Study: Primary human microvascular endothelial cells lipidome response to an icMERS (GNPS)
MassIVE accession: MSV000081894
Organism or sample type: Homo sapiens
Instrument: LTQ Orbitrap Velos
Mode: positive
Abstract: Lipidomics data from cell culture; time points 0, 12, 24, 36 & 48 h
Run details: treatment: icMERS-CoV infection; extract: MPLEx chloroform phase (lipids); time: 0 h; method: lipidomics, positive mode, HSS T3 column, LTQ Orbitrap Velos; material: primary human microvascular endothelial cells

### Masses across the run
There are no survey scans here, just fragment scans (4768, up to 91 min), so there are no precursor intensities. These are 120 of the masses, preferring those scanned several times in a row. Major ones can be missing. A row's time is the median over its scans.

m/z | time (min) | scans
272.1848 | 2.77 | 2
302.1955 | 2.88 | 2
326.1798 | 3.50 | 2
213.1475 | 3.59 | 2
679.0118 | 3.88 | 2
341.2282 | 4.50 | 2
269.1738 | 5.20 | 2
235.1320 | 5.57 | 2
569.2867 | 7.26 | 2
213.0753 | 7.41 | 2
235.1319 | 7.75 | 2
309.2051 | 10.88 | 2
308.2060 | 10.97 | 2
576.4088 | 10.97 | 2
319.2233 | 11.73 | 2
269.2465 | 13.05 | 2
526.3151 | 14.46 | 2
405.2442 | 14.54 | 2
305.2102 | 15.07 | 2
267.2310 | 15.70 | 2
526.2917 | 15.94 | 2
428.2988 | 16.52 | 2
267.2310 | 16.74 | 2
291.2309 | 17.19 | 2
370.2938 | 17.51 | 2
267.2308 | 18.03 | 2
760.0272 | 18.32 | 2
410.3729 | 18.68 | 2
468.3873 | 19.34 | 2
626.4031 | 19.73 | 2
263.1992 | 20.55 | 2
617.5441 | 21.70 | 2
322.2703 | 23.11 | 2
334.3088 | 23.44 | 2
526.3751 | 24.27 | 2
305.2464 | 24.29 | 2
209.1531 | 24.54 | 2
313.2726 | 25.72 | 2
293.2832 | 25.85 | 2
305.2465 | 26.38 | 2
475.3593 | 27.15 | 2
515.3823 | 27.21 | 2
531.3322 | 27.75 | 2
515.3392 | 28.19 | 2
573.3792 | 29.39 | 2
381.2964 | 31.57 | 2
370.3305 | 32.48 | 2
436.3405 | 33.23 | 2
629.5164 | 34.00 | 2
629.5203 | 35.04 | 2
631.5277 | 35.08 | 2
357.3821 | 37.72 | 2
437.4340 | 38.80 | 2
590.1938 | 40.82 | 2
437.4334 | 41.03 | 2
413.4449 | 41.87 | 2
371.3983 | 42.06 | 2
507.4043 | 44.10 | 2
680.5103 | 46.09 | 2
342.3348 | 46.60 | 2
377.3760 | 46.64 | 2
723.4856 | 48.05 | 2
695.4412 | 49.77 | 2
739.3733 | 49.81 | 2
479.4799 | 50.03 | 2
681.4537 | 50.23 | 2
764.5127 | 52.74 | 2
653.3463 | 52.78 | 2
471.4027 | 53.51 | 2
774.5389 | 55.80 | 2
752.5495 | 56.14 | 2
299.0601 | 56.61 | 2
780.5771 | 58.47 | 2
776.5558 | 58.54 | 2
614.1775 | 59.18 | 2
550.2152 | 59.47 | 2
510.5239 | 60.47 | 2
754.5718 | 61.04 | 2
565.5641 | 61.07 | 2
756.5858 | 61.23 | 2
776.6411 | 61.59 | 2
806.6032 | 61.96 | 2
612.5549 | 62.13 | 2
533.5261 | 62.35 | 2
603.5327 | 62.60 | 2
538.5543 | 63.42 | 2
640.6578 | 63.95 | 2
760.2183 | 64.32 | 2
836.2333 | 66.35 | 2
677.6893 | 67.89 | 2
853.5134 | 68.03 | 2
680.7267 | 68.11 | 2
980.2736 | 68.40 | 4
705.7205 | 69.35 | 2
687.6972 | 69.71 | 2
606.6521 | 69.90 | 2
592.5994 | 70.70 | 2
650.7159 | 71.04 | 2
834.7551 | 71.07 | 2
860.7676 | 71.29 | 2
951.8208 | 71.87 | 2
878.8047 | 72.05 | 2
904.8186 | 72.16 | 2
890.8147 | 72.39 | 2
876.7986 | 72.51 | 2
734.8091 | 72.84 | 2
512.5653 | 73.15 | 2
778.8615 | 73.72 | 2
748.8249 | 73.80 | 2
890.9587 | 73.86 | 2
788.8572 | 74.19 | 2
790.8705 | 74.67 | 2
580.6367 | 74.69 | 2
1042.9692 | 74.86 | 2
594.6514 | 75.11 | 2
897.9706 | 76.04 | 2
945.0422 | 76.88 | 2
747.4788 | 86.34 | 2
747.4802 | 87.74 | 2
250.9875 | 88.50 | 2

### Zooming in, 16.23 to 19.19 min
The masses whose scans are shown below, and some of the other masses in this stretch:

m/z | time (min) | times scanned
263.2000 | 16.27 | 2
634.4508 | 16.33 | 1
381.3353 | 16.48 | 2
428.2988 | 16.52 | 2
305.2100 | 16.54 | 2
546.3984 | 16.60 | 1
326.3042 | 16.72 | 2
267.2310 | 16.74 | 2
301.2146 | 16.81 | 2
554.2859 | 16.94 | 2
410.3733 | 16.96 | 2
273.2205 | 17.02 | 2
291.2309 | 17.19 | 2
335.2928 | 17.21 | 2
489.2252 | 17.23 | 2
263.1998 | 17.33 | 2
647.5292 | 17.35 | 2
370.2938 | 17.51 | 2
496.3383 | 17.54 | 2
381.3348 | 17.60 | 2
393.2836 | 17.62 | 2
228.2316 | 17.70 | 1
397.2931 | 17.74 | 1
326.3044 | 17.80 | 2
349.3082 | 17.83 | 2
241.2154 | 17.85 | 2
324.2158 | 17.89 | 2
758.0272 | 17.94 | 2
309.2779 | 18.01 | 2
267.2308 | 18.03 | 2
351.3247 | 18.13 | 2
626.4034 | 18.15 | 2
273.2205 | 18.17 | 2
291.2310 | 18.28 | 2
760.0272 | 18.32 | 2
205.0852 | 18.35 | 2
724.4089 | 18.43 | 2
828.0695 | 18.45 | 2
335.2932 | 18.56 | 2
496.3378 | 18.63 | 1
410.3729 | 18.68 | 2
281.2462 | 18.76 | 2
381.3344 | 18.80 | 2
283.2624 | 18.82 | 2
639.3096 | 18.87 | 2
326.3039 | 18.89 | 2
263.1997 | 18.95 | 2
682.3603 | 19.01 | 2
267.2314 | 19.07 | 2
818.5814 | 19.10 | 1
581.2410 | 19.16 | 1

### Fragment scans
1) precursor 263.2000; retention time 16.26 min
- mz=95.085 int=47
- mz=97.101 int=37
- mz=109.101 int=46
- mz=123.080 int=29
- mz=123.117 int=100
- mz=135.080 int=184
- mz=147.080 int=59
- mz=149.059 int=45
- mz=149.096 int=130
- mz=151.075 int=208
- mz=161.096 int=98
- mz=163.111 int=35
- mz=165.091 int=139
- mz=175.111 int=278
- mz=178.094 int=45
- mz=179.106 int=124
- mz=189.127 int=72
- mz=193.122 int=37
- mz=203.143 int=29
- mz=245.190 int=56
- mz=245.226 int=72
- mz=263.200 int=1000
Ion formula C17H27O2+; adduct and structure open.
Fragment ions: 263.200: C17H27O2+ precursor; 245.190: C17H25O+; 203.143: C14H19O+; 193.122: C12H17O2+; 189.127: C13H17O+; 179.106: C11H15O2+; 175.111: C12H15O+; 165.091: C10H13O2+; 163.111: C11H15O+; 161.096: C11H13O+; 151.075: C9H11O2+; 149.096: C10H13O+; 149.059: C9H9O2+; 147.080: C10H11O+; 135.080: C9H11O+; 123.117: C9H15+; 123.080: C8H11O+; 109.101: C8H13+; 97.101: C7H13+; 95.085: C7H11+

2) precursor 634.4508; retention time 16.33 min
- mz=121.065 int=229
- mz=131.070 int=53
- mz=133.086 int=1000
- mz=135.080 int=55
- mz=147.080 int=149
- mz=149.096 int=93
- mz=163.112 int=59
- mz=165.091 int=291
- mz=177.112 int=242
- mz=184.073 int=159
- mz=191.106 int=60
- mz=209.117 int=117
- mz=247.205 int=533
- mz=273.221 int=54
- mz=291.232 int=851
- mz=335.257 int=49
Nonoxynol-9, CCCCCCCCCc1ccc(OCCOCCOCCOCCOCCOCCOCCOCCOCCO)cc1 or a close isomer (C33H60O10, [M+NH4]+). Class: Phenol ethers.
Possible structures for C33H60O10 [M+NH4]+ (probability): 36% Nonoxynol-9, CCCCCCCCCc1ccc(OCCOCCOCCOCCOCCOCCOCCOCCOCCO)cc1; 7% CCC(C)CCC(CC)c1ccc(OCCOCCOCCOCCOCCOCCOCCOCCOCCO)cc1; 6% CCC(C)CC(C)(CC)c1ccc(OCCOCCOCCOCCOCCOCCOCCOCCOCCO)cc1; 5% CCCCCCC(C)(C)c1ccc(OCCOCCOCCOCCOCCOCCOCCOCCOCCO)cc1; 46% not listed
Fragment ions: 335.257: C21H35O3+; 291.232: C19H31O2+; 273.221: C19H29O+; 247.205: C17H27O+; 209.117: C12H17O3+; 191.106: C12H15O2+; 177.112: C8H17O4+; 165.091: C10H13O2+; 163.112: C11H15O+; 149.096: C10H13O+; 147.080: C10H11O+; 135.080: C9H11O+; 133.086: C6H13O3+; 131.070: C6H11O3+; 121.065: C8H9O+

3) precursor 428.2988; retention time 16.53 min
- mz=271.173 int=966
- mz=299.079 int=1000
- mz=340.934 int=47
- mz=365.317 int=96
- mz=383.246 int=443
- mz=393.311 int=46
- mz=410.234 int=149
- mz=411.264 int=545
Ion formula C23H42NO6+; adduct and structure open. A better scan would help confirm this. Much of the strong signal is not assigned to this ion.

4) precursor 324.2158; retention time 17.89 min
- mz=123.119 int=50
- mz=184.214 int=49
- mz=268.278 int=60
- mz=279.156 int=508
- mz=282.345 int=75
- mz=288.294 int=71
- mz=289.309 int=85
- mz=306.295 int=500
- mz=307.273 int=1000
Best ion formula, uncertain: C18H30NO4+.

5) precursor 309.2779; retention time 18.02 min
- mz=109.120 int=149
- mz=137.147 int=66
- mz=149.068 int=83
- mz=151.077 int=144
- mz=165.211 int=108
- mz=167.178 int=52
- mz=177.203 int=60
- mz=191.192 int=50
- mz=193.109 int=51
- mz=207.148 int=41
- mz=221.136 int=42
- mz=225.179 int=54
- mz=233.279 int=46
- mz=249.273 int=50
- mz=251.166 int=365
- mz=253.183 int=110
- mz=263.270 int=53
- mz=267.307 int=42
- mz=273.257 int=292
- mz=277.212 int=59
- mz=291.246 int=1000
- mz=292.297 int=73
Best ion formula, uncertain: C20H37O2+. Much of the strong signal is not assigned to this ion.

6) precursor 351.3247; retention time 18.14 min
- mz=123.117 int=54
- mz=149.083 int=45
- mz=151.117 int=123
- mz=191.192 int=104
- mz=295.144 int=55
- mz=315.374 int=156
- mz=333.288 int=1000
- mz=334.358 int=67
Best ion formula, uncertain: C23H43O2+. A better scan would help confirm this. Much of the strong signal is not assigned to this ion.

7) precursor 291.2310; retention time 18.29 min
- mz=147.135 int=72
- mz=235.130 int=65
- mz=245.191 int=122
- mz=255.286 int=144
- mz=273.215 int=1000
Ion formula C19H31O2+; adduct and structure open. A better scan would help confirm this. Much of the strong signal is not assigned to this ion.

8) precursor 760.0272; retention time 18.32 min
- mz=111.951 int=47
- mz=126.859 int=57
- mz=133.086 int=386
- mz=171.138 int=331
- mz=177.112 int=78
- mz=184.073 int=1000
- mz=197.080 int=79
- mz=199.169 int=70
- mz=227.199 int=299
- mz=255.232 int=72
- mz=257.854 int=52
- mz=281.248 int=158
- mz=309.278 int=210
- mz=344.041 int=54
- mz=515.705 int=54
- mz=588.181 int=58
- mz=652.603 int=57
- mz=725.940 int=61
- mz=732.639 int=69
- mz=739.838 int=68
By mass alone: 171.138 C10H19O2+, 133.086 C6H13O3+. Commonly read as 133.086 (polyethylene glycol unit), though other structures fit.

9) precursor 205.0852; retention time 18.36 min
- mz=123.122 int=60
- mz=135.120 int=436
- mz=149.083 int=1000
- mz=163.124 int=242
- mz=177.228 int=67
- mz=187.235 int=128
Ion formula C12H13O3+; adduct and structure open. A better scan would help confirm this. Much of the strong signal is not assigned to this ion.

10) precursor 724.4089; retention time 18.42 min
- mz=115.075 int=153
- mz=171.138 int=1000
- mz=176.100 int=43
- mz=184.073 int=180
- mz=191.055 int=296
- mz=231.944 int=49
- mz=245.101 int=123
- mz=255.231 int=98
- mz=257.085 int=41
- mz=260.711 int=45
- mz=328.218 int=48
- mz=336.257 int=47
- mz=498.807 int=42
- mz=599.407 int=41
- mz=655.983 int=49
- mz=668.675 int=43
By mass alone: 171.138 C10H19O2+, 115.075 C6H11O2+.

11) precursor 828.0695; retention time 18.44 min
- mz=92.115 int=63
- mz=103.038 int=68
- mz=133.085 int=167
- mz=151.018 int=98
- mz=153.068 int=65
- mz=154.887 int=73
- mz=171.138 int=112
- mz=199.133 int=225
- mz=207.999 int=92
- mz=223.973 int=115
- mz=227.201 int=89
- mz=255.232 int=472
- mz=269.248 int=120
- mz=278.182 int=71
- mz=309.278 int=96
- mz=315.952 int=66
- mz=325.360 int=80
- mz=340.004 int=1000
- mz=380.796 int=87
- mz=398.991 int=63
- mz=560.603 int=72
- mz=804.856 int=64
By mass alone: 171.138 C10H19O2+, 133.085 C6H13O3+, 103.038 C4H7O3+. Commonly read as 133.085 (polyethylene glycol unit), though other structures fit.

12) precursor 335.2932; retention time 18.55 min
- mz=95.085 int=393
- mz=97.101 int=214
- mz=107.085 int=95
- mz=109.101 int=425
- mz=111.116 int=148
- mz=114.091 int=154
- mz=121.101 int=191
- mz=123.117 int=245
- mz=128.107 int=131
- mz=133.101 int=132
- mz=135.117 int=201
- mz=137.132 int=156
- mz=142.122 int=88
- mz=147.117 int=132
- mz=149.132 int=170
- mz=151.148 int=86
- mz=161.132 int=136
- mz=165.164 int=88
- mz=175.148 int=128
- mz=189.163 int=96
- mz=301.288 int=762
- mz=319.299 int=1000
C22H39O2+; most likely C22H38O2 as [M+H]+. No structure assigned.
Fragment ions: 189.163: C14H21+; 175.148: C13H19+; 165.164: C12H21+; 161.132: C12H17+; 151.148: C11H19+; 149.132: C11H17+; 147.117: C11H15+; 137.132: C10H17+; 135.117: C10H15+; 133.101: C10H13+; 123.117: C9H15+; 121.101: C9H13+; 111.116: C8H15+; 109.101: C8H13+; 107.085: C8H11+; 97.101: C7H13+; 95.085: C7H11+

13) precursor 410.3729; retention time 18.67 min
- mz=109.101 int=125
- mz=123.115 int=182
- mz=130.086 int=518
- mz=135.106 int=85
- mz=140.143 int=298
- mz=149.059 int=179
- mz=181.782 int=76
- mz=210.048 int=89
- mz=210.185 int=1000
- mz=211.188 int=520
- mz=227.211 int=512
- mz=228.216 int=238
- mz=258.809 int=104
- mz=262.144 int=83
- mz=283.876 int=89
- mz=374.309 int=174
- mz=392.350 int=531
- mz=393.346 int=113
Mass differences fit NH3 to 393.346. By mass alone: 140.143 C9H18N+, 130.086 C6H12NO2+, 109.101 C8H13+.

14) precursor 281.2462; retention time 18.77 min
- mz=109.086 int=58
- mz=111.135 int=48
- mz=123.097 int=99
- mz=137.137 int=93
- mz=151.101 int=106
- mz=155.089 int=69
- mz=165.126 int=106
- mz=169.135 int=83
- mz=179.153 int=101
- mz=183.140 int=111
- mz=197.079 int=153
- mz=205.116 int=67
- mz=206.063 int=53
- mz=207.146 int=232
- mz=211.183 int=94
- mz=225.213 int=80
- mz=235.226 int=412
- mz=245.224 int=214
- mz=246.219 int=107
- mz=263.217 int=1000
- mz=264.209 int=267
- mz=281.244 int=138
Best ion formula, uncertain: C18H33O2+. Much of the strong signal is not assigned to this ion.

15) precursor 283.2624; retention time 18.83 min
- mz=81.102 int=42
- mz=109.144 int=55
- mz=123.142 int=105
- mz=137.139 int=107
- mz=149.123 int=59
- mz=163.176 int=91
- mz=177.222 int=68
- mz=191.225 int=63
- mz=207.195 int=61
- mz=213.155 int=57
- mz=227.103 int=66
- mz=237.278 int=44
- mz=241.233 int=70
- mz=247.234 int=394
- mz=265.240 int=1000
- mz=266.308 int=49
Best ion formula, uncertain: C18H35O2+. A better scan would help confirm this. Much of the strong signal is not assigned to this ion.

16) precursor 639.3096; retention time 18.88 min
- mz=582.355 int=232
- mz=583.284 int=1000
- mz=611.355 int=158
Tentative formulas, best first: C31H47N2O12+ 0.08.

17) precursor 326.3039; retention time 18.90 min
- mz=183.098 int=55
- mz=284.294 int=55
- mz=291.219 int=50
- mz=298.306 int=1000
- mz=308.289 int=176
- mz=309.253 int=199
Ion formula C20H40NO2+; adduct and structure open.

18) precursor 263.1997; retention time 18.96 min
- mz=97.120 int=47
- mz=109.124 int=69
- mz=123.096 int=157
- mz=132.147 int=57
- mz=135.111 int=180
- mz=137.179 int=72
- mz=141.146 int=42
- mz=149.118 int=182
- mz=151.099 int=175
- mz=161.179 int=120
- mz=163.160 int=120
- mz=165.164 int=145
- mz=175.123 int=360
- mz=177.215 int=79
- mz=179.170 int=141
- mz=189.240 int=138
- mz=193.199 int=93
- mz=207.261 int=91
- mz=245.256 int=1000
Ion formula C17H27O2+; adduct and structure open. A better scan would help confirm this. Much of the strong signal is not assigned to this ion.

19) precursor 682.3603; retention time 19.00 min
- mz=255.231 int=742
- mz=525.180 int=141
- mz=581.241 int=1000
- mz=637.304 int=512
Mass differences fit C2H7N to 637.304. Tentative formulas, best first: C31H56NO15+ 0.46.

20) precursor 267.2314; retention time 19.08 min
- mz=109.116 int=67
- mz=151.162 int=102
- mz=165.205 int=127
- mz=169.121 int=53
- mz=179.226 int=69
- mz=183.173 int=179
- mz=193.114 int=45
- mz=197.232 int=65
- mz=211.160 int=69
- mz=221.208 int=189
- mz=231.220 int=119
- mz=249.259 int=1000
Ion formula C17H31O2+; adduct and structure open. A better scan would help confirm this. Much of the strong signal is not assigned to this ion.

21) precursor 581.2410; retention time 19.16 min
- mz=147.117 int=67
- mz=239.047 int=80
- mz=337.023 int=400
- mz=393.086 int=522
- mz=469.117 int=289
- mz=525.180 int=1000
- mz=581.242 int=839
Mass differences fit C4H8 to 525.180. By mass alone: 147.117 C11H15+. Tentative formulas, best first: C29H43O8P2+ 0.18.

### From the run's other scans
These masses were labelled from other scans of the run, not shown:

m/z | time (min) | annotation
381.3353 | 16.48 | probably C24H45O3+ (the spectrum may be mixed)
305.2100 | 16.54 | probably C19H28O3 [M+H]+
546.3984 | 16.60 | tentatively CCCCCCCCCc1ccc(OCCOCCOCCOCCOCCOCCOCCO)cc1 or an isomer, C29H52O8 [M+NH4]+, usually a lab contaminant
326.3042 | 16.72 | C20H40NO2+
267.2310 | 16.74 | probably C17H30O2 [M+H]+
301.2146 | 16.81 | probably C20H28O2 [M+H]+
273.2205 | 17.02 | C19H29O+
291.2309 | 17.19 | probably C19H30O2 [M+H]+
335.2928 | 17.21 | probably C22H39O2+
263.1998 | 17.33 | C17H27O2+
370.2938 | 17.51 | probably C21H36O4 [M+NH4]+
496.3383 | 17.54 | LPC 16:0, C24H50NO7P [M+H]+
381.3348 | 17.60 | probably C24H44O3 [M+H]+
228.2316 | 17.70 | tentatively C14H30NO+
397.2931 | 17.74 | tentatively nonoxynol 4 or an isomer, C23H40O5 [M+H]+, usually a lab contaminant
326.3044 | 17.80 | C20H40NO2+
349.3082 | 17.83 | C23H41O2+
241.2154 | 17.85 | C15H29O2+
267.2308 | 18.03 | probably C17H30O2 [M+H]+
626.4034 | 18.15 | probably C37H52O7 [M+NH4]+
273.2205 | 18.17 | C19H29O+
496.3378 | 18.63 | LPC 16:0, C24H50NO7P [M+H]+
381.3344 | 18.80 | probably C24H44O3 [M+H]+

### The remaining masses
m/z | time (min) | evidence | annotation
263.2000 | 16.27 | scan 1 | C17H27O2+
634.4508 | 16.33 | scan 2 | Nonoxynol-9 or an isomer, C33H60O10 [M+NH4]+, usually a lab contaminant
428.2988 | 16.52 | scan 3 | probably C23H42NO6+ (the spectrum may be mixed)
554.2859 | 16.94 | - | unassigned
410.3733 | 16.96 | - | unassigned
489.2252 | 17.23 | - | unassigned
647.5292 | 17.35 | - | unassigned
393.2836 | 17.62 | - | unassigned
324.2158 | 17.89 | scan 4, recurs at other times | tentatively C18H30NO4+ (perhaps background, or a peak's tail)
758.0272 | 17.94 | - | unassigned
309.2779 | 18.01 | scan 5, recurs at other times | tentatively C20H37O2+ (the spectrum may be mixed) (perhaps background, or a peak's tail)
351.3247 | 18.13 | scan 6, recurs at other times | tentatively C23H43O2+ (the spectrum may be mixed) (perhaps background, or a peak's tail)
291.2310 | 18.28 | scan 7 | probably C19H31O2+ (the spectrum may be mixed)
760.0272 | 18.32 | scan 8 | unassigned
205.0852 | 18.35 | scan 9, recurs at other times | probably C12H13O3+ (the spectrum may be mixed) (perhaps background, or a peak's tail)
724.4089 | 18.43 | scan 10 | unassigned
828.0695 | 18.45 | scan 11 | unassigned
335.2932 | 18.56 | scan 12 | probably C22H38O2 [M+H]+
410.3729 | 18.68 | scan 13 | unassigned
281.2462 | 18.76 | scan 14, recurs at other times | tentatively C18H33O2+ (the spectrum may be mixed) (perhaps background, or a peak's tail)
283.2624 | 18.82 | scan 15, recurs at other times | tentatively C18H35O2+ (the spectrum may be mixed) (perhaps background, or a peak's tail)
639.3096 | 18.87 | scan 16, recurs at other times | unassigned (perhaps background, or a peak's tail)
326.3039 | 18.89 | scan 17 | probably C20H40NO2+
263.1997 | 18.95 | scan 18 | probably C17H27O2+ (the spectrum may be mixed)
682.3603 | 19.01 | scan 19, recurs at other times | unassigned (perhaps background, or a peak's tail)
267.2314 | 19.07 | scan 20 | probably C17H31O2+ (the spectrum may be mixed)
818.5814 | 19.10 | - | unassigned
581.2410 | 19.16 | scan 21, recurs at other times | unassigned (perhaps background, or a peak's tail)